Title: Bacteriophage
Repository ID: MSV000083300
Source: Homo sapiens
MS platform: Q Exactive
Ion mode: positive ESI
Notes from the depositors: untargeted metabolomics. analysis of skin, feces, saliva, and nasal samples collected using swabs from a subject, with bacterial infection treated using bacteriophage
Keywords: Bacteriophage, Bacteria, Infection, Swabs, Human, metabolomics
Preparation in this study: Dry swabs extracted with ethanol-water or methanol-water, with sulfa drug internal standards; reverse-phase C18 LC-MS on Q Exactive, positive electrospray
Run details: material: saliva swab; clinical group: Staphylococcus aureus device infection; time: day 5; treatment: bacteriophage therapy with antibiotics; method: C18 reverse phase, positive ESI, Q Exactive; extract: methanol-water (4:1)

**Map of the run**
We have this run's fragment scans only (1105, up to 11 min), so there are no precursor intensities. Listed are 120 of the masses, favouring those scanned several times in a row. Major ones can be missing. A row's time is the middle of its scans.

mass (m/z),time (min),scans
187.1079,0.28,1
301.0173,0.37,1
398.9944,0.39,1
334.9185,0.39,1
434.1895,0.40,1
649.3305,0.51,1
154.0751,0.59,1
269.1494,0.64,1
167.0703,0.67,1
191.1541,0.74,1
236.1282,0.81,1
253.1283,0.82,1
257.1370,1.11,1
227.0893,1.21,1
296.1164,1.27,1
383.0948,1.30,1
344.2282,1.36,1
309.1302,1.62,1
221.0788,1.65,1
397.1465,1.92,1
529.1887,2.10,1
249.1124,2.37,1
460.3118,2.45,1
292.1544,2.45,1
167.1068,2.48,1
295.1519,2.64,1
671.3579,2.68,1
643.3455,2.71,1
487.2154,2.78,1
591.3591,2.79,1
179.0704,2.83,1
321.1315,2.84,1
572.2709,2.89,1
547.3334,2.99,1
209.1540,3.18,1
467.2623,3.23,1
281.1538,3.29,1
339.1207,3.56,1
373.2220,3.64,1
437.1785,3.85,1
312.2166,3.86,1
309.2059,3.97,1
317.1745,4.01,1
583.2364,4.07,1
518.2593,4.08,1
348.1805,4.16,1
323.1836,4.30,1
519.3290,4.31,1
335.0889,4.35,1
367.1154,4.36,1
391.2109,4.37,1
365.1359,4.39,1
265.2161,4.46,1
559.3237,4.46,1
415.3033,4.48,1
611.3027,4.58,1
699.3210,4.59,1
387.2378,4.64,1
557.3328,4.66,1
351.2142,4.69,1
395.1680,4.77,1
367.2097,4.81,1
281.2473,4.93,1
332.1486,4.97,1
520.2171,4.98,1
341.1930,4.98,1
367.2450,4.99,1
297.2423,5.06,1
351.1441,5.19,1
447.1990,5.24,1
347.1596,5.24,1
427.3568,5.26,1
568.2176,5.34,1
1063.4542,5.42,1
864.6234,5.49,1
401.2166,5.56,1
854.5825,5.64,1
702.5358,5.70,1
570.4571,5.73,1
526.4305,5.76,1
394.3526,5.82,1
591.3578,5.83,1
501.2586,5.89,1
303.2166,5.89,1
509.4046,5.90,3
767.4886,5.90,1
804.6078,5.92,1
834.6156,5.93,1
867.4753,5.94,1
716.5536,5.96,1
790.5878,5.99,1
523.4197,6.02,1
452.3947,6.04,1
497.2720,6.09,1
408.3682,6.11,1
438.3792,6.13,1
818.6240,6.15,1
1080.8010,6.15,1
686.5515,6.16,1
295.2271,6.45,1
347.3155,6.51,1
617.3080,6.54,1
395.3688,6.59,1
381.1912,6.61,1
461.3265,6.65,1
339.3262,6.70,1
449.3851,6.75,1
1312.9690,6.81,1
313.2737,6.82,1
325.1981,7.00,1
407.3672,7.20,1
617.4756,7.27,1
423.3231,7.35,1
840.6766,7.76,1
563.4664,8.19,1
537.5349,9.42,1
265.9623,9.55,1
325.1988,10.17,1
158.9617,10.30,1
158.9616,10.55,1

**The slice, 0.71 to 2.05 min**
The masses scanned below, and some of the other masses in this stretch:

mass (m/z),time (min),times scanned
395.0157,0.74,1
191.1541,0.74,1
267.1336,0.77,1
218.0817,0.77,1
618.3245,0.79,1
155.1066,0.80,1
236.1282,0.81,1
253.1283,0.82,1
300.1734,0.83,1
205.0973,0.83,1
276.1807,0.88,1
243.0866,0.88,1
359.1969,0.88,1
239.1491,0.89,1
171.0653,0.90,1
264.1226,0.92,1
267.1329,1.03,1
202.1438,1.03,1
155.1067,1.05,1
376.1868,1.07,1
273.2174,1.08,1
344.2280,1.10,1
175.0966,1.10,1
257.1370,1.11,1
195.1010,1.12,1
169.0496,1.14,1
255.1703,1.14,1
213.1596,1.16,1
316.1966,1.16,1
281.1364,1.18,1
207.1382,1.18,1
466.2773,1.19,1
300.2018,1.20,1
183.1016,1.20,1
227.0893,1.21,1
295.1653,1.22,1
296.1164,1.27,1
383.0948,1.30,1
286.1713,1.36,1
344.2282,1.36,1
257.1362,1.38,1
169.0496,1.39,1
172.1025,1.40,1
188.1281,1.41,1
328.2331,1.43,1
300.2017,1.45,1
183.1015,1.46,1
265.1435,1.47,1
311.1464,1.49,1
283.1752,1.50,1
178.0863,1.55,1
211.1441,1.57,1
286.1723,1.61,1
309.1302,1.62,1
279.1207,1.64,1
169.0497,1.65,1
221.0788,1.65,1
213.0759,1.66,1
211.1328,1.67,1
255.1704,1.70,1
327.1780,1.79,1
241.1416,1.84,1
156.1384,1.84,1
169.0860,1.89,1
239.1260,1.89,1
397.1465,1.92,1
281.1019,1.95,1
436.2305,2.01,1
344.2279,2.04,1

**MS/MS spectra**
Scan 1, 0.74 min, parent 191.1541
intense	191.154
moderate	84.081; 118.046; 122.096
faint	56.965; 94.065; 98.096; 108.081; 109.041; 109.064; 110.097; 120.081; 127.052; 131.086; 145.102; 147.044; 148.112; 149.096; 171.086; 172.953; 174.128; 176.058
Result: Ion formula C12H19N2+; adduct and structure open.
Peak assignments:
- 84.081 = C5H10N+
- 94.065 = C6H8N+
- 98.096 = C6H12N+
- 108.081 = C7H10N+
- 110.097 = C7H12N+
- 120.081 = C8H10N+
- 122.096 = C8H12N+
- 131.086 = C10H11+
- 145.102 = C11H13+
- 148.112 = C10H14N+
- 174.128 = C12H16N+
- 191.154 = C12H19N2+ (precursor)

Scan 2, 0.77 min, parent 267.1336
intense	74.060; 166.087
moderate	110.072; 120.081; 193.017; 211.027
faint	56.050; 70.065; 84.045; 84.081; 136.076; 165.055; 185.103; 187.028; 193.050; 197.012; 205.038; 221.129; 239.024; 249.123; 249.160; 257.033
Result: [M+H]+ of C13H18N2O4. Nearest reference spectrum H-Thr-Phe-OH, CC(O)C(N)C(=O)NC(Cc1ccccc1)C(=O)O; the fit is partial, so an isomer is as likely. (Organic acids and derivatives / Carboxylic acids and derivatives).
Peak assignments:
- 56.050 = C3H6N+
- 70.065 = C4H8N+
- 74.060 = C3H8NO+
- 84.045 = C4H6NO+
- 84.081 = C5H10N+
- 120.081 = C8H10N+
- 136.076 = C8H10NO+
- 166.087 = C9H12NO2+
- 221.129 = C12H17N2O2+
- 249.123 = C13H17N2O3+

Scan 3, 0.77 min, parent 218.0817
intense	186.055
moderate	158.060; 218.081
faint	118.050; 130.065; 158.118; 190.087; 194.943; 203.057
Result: C12H12NO3+; most likely C12H11NO3 as [M+H]+. No structure assigned.
Peak assignments:
- 130.065 = C9H8N+
- 158.060 = C10H8NO+
- 186.055 = C11H8NO2+
- 218.081 = C12H12NO3+ (precursor)

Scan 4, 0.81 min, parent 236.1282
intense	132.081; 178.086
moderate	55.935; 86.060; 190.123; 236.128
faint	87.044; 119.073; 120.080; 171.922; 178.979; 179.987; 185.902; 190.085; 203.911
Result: C13H18NO3+; most likely C13H17NO3 as [M+H]+. No structure assigned. Class: Carboxylic acids and derivatives.
Peak assignments:
- 86.060 = C4H8NO+
- 87.044 = C4H7O2+
- 120.080 = C8H10N+
- 132.081 = C9H10N+
- 178.086 = C10H12NO2+
- 190.085 = C11H12NO2+
- 190.123 = C12H16NO+
- 236.128 = C13H18NO3+ (precursor)
Chance of each structure for C13H17NO3 [M+H]+:
- 2-(3-oxobutylamino)-3-phenylpropanoic acid, CC(=O)CCNC(Cc1ccccc1)C(=O)O, p=50%
- not listed, p=50%

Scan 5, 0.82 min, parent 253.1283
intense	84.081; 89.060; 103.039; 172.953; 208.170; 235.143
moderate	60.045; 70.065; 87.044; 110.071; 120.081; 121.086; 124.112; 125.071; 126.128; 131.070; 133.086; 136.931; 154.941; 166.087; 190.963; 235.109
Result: Mass differences fit C5H8O4 to 121.086. Small ions: 133.086 C6H13O3+, 131.070 C6H11O3+, 126.128 C8H16N+, 125.071 C6H9N2O+, 124.112 C8H14N+, 121.086 C5H13O3+, 120.081 C8H10N+, 110.071 C5H8N3+, 103.039 C4H7O3+, 89.060 C4H9O2+, 87.044 C4H7O2+, 84.081 C5H10N+, 70.065 C4H8N+, 60.045 C2H6NO+. Commonly read as 133.086 (polyethylene glycol unit), 120.081 (phenylalanine immonium), 110.071 (histidine immonium), though other structures fit. No formula scored well. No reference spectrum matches.

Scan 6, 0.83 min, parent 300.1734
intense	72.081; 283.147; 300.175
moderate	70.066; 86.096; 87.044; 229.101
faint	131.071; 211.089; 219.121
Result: Mass differences fit NH3 to 283.147. Tentative formulas, best first: C14H26N3O2S+ 0.84. If right, neutral C14H25N3O2S, [M+H]+. If C14H26N3O2S+: peaks explained: 283.147 C14H23N2O2S+, 229.101 C10H17N2O2S+, 211.089 C10H15N2OS+, 87.044 C4H7O2+, 86.096 C5H12N+, 72.081 C4H10N+, 70.066 C4H8N+. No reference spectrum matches.

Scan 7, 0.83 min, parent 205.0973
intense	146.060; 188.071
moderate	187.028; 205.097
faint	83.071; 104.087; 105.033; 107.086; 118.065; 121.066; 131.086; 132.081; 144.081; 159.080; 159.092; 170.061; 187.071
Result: [M+H]+ of Tryptophan (C11H12N2O2); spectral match. NC(Cc1c[nH]c2ccccc12)C(=O)O Ambiguous: O=C(O)CNCc1c[nH]c2ccccc12 fits too.
Peak assignments:
- 118.065 = C8H8N+
- 132.081 = C9H10N+
- 144.081 = C10H10N+
- 146.060 = C9H8NO+
- 159.092 = C10H11N2+
- 188.071 = C11H10NO2+
- 205.097 = C11H13N2O2+ (precursor)

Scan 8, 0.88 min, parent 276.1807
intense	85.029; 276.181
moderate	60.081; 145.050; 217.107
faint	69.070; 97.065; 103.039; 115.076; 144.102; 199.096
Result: CAR 6:0;O, C13H25NO5, [M+H]+; acylcarnitine by its class-specific fragments.
Peak assignments:
- 60.081 = C3H10N+
- 69.070 = C5H9+
- 85.029 = C4H5O2+
- 103.039 = C4H7O3+
- 115.076 = C6H11O2+
- 144.102 = C7H14NO2+
- 145.050 = C6H9O4+
- 217.107 = C10H17O5+
- 276.181 = C13H26NO5+ (precursor)

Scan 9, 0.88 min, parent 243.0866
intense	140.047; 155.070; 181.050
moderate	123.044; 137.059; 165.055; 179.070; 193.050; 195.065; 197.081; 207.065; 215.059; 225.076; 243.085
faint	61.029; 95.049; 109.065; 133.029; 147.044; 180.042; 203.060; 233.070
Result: C11H15O6+; most likely C11H14O6 as [M+H]+. No structure assigned.
Peak assignments:
- 61.029 = C2H5O2+
- 95.049 = C6H7O+
- 109.065 = C7H9O+
- 123.044 = C7H7O2+
- 133.029 = C8H5O2+
- 137.059 = C8H9O2+
- 140.047 = C7H8O3+•
- 147.044 = C9H7O2+
- 155.070 = C8H11O3+
- 165.055 = C9H9O3+
- 179.070 = C10H11O3+
- 181.050 = C9H9O4+
- 193.050 = C10H9O4+
- 195.065 = C10H11O4+
- 197.081 = C10H13O4+
- 207.065 = C11H11O4+
- 225.076 = C11H13O5+
- 243.085 = C11H15O6+ (precursor)
Chance of each structure for C11H14O6 [M+H]+:
- 2,3-dihydroxy-1-(4-hydroxy-3,5-dimethoxyphenyl)propan-1-one, COc1cc(C(=O)C(O)CO)cc(OC)c1O, p=48%
- methyl 2-hydroxy-2-(4-hydroxy-3,5-dimethoxyphenyl)acetate, COC(=O)C(O)c1cc(OC)c(O)c(OC)c1, p=4%
- not listed, p=48%

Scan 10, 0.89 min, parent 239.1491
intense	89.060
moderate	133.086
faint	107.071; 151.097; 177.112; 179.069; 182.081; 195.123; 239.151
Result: Ion formula C10H23O6+; adduct and structure open. Class: Organooxygen compounds. May be an in-source fragment.
Peak assignments:
- 89.060 = C4H9O2+
- 133.086 = C6H13O3+
- 239.151 = C10H23O6+ (precursor)

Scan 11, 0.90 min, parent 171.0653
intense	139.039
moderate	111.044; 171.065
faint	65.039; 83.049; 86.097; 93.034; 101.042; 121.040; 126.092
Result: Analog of 2,6-Dimethoxy-4-methylphenol (COc1cc(C)cc(OC)c1O); mass difference +1.9793, +O -CH2. So [M+H]+ of C8H10O4. The scaffold is a hypothesis.
Peak assignments:
- 65.039 = C5H5+
- 83.049 = C5H7O+
- 93.034 = C6H5O+
- 111.044 = C6H7O2+
- 139.039 = C7H7O3+
- 171.065 = C8H11O4+ (precursor)

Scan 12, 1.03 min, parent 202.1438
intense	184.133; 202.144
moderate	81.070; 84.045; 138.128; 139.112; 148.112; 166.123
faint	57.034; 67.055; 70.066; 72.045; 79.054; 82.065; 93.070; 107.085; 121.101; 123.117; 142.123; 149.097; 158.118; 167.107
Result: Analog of swainsonine (OC1CN2CCCC(O)C2C1O); mass difference +28.0313, +C2H4. Formula C10H19NO3, [M+H]+. The formula is firmer than the structure.
Peak assignments:
- 67.055 = C5H7+
- 70.066 = C4H8N+
- 79.054 = C6H7+
- 81.070 = C6H9+
- 82.065 = C5H8N+
- 93.070 = C7H9+
- 107.085 = C8H11+
- 121.101 = C9H13+
- 138.128 = C9H16N+
- 148.112 = C10H14N+
- 166.123 = C10H16NO+
- 184.133 = C10H18NO2+
- 202.144 = C10H20NO3+ (precursor)

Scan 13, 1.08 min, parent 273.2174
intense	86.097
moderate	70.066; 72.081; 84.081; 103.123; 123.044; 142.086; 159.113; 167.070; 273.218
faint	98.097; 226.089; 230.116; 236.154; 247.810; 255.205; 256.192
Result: C14H29N2O3+; most likely C14H28N2O3 as [M+H]+. No structure assigned.
Peak assignments:
- 70.066 = C4H8N+
- 72.081 = C4H10N+
- 84.081 = C5H10N+
- 86.097 = C5H12N+
- 98.097 = C6H12N+
- 103.123 = C5H15N2+
- 123.044 = C7H7O2+
- 142.086 = C7H12NO2+
- 159.113 = C7H15N2O2+
- 256.192 = C14H26NO3+
- 273.218 = C14H29N2O3+ (precursor)

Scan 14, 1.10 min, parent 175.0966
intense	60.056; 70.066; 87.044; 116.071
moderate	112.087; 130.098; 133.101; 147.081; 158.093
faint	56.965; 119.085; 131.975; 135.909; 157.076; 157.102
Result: Small ions: 130.098 C5H12N3O+, 116.071 C5H10NO2+, 112.087 C5H10N3+, 87.044 C4H7O2+, 70.066 C4H8N+. Commonly read as 70.066 (proline immonium), though other structures fit. No formula scored well. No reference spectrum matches.

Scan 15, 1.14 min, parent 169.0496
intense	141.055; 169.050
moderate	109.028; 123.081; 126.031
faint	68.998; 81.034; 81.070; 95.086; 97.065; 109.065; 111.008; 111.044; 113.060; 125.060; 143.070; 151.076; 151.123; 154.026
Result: C8H9O4+; most likely C8H8O4 as [M+H]+. No structure assigned.
Peak assignments:
- 81.034 = C5H5O+
- 109.028 = C6H5O2+
- 111.044 = C6H7O2+
- 125.060 = C7H9O2+
- 126.031 = C6H6O3+•
- 141.055 = C7H9O3+
- 169.050 = C8H9O4+ (precursor)

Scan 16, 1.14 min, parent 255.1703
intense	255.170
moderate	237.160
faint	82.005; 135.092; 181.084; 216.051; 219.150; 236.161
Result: Ion formula probably C13H23N2O3+.
Peak assignments:
- 82.005 = C4H2O2+•
- 135.092 = C8H11N2+
- 219.150 = C13H19N2O+
- 237.160 = C13H21N2O2+
- 255.170 = C13H23N2O3+ (precursor)

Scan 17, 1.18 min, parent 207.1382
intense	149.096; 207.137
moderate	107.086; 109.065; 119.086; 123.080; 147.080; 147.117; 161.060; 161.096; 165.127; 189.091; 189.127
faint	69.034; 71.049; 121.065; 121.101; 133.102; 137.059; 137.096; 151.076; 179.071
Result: Ion formula C13H19O2+; adduct and structure open.
Peak assignments:
- 69.034 = C4H5O+
- 71.049 = C4H7O+
- 107.086 = C8H11+
- 109.065 = C7H9O+
- 119.086 = C9H11+
- 121.065 = C8H9O+
- 121.101 = C9H13+
- 123.080 = C8H11O+
- 133.102 = C10H13+
- 137.059 = C8H9O2+
- 137.096 = C9H13O+
- 147.080 = C10H11O+
- 147.117 = C11H15+
- 149.096 = C10H13O+
- 151.076 = C9H11O2+
- 161.096 = C11H13O+
- 165.127 = C11H17O+
- 189.127 = C13H17O+
- 207.137 = C13H19O2+ (precursor)

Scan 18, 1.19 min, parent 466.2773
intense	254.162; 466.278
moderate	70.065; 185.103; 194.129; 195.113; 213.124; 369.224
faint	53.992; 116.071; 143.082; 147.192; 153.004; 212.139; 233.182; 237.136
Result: C21H36N7O5+; most likely C21H35N7O5 as [M+H]+. No structure assigned. Class: Polypeptides.
Peak assignments:
- 70.065 = C4H8N+
- 116.071 = C5H10NO2+
- 143.082 = C6H11N2O2+
- 153.004 = C4HN4O3+
- 185.103 = C7H13N4O2+
- 194.129 = C10H16N3O+
- 195.113 = C10H15N2O2+
- 212.139 = C10H18N3O2+
- 213.124 = C10H17N2O3+
- 237.136 = C11H17N4O2+
- 254.162 = C11H20N5O2+
- 369.224 = C16H29N6O4+
- 466.278 = C21H36N7O5+ (precursor)
Chance of each structure for C21H35N7O5 [M+H]+:
- N=C(N)NCCCC(NC(=O)C1CCCN1)C(=O)N1CCCC1C(=O)N1CCCC1C(=O)O (in silico), p=19%
- N=C(N)NCCCC(N)C(=O)N1CCCC1C(=O)N1CCCC1C(=O)N1CCCC1C(=O)O (in silico), p=3%
- not listed, p=78%

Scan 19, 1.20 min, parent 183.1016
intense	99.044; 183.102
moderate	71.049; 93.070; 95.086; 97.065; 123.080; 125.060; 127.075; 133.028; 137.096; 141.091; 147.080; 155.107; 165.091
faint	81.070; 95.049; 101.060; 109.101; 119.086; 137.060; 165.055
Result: C10H15O3+; most likely C10H14O3 as [M+H]+. No structure assigned.
Peak assignments:
- 71.049 = C4H7O+
- 81.070 = C6H9+
- 93.070 = C7H9+
- 95.049 = C6H7O+
- 95.086 = C7H11+
- 97.065 = C6H9O+
- 99.044 = C5H7O2+
- 109.101 = C8H13+
- 119.086 = C9H11+
- 123.080 = C8H11O+
- 125.060 = C7H9O2+
- 127.075 = C7H11O2+
- 137.060 = C8H9O2+
- 137.096 = C9H13O+
- 141.091 = C8H13O2+
- 147.080 = C10H11O+
- 155.107 = C9H15O2+
- 165.091 = C10H13O2+
- 183.102 = C10H15O3+ (precursor)

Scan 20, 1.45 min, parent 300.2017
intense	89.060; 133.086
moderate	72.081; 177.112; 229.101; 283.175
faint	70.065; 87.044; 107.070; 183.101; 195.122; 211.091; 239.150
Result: Ion formula C12H30NO7+; adduct and structure open. Class: Organooxygen compounds.
Peak assignments:
- 89.060 = C4H9O2+
- 133.086 = C6H13O3+
- 283.175 = C12H27O7+

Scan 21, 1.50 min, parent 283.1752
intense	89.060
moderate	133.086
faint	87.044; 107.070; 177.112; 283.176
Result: Putatively Hexaethylene glycol (C12H26O7, [M+H]+): OCCOCCOCCOCCOCCOCCO.
Peak assignments:
- 87.044 = C4H7O2+
- 89.060 = C4H9O2+ (*CCOCCO)
- 133.086 = C6H13O3+ (*CCOCCOCCO)
- 177.112 = C8H17O4+ (*CCOCCOCCOCCO)
- 283.176 = C12H27O7+ (precursor)

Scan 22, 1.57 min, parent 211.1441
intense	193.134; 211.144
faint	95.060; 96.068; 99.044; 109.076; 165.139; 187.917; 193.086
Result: C11H19N2O2+; most likely C11H18N2O2 as [M+H]+. No structure assigned.
Peak assignments:
- 165.139 = C10H17N2+
- 193.134 = C11H17N2O+
- 211.144 = C11H19N2O2+ (precursor)
Chance of each structure for C11H18N2O2 [M+H]+:
- 8-(1H-imidazol-5-yl)octanoic acid, O=C(O)CCCCCCCc1cnc[nH]1, p=49%
- not listed, p=51%

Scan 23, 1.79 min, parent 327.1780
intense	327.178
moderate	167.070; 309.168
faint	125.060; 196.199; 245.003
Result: Ion formula C15H28NaO6+; adduct and structure open.
Peak assignments:
- 125.060 = C7H9O2+
- 167.070 = C9H11O3+
- 309.168 = C15H26NaO5+
- 327.178 = C15H28NaO6+ (precursor)

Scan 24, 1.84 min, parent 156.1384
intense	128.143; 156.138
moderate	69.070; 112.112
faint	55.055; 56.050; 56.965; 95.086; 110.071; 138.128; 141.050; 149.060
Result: Ion formula C9H18NO+; adduct and structure open.
Peak assignments:
- 55.055 = C4H7+
- 69.070 = C5H9+
- 95.086 = C7H11+
- 112.112 = C7H14N+
- 128.143 = C8H18N+
- 156.138 = C9H18NO+ (precursor)

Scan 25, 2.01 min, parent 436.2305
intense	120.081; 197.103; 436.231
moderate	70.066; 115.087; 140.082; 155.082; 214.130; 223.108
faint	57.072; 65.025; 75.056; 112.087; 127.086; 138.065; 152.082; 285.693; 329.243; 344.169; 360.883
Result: C19H30N7O5+; most likely C19H29N7O5 as [M+H]+. No structure assigned.
Peak assignments:
- 70.066 = C4H8N+
- 75.056 = C2H7N2O+
- 112.087 = C5H10N3+
- 115.087 = C5H11N2O+
- 120.081 = C8H10N+
- 127.086 = C6H11N2O+
- 140.082 = C6H10N3O+
- 152.082 = C7H10N3O+
- 155.082 = C7H11N2O2+
- 197.103 = C8H13N4O2+
- 214.130 = C8H16N5O2+
- 223.108 = C11H15N2O3+
- 344.169 = C12H22N7O5+
- 436.231 = C19H30N7O5+ (precursor)

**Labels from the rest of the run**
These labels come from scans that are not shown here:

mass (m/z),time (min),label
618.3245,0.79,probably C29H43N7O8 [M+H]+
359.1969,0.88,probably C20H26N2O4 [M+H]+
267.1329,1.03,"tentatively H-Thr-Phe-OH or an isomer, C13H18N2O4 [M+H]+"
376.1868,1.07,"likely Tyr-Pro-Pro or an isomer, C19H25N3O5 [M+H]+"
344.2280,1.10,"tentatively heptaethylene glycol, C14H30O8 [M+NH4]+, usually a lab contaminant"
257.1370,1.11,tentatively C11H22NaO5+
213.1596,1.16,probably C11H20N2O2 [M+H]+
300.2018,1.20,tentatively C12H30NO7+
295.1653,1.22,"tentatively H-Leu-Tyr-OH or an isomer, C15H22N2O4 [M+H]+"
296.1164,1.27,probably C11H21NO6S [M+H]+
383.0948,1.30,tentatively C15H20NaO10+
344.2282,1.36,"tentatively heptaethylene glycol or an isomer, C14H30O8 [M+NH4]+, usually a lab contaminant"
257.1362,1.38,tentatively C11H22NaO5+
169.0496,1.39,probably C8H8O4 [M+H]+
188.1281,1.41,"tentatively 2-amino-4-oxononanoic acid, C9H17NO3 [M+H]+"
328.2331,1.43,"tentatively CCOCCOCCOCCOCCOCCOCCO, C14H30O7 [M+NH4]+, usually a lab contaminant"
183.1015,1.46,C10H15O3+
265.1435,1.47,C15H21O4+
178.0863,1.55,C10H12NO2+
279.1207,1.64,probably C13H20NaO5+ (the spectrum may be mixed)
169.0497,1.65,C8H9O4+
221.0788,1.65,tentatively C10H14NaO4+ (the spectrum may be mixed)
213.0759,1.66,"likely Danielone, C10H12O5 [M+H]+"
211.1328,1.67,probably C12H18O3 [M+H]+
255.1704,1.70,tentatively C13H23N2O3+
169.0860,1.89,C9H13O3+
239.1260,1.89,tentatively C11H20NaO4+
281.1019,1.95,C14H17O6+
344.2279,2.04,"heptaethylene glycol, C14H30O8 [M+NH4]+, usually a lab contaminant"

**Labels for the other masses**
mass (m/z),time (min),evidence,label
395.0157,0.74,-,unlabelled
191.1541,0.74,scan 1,C12H19N2+
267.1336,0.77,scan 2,"tentatively H-Thr-Phe-OH or an isomer, C13H18N2O4 [M+H]+"
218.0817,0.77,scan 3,probably C12H11NO3 [M+H]+
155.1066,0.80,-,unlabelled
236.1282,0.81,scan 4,probably C13H17NO3 [M+H]+
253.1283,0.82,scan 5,unlabelled
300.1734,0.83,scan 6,unlabelled
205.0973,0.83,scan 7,"putatively Tryptophan or an isomer, C11H12N2O2 [M+H]+"
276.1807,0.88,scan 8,"CAR 6:0;O, C13H25NO5 [M+H]+"
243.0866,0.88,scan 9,probably C11H14O6 [M+H]+
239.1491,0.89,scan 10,C10H23O6+
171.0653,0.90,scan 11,probably C8H10O4 [M+H]+
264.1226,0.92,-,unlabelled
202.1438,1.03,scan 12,probably C10H19NO3 [M+H]+
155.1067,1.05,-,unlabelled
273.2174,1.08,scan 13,probably C14H28N2O3 [M+H]+
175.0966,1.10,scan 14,unlabelled
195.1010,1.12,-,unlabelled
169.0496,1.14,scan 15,probably C8H8O4 [M+H]+
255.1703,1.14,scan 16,tentatively C13H23N2O3+
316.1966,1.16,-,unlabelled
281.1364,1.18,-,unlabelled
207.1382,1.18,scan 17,C13H19O2+
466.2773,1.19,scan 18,probably C21H35N7O5 [M+H]+
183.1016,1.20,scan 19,probably C10H14O3 [M+H]+
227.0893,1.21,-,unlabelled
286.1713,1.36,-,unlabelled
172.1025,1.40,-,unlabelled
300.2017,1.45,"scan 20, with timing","probably [M+NH4]+ of the molecule that gives 283.1752 (putatively Hexaethylene glycol), usually a lab contaminant"
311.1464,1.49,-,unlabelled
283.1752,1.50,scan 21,"putatively Hexaethylene glycol, C12H26O7 [M+H]+, usually a lab contaminant"
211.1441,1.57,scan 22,probably C11H18N2O2 [M+H]+
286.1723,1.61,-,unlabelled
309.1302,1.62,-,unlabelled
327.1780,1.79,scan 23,C15H28NaO6+
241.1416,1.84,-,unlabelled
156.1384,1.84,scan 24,C9H18NO+
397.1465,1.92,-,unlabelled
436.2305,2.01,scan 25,probably C19H29N7O5 [M+H]+

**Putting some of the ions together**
- At 1.50 min, 2 masses probably come from one molecule, putatively Hexaethylene glycol (C12H26O7), usually a lab contaminant: 283.1752 [M+H]+ and 300.2017 [M+NH4]+.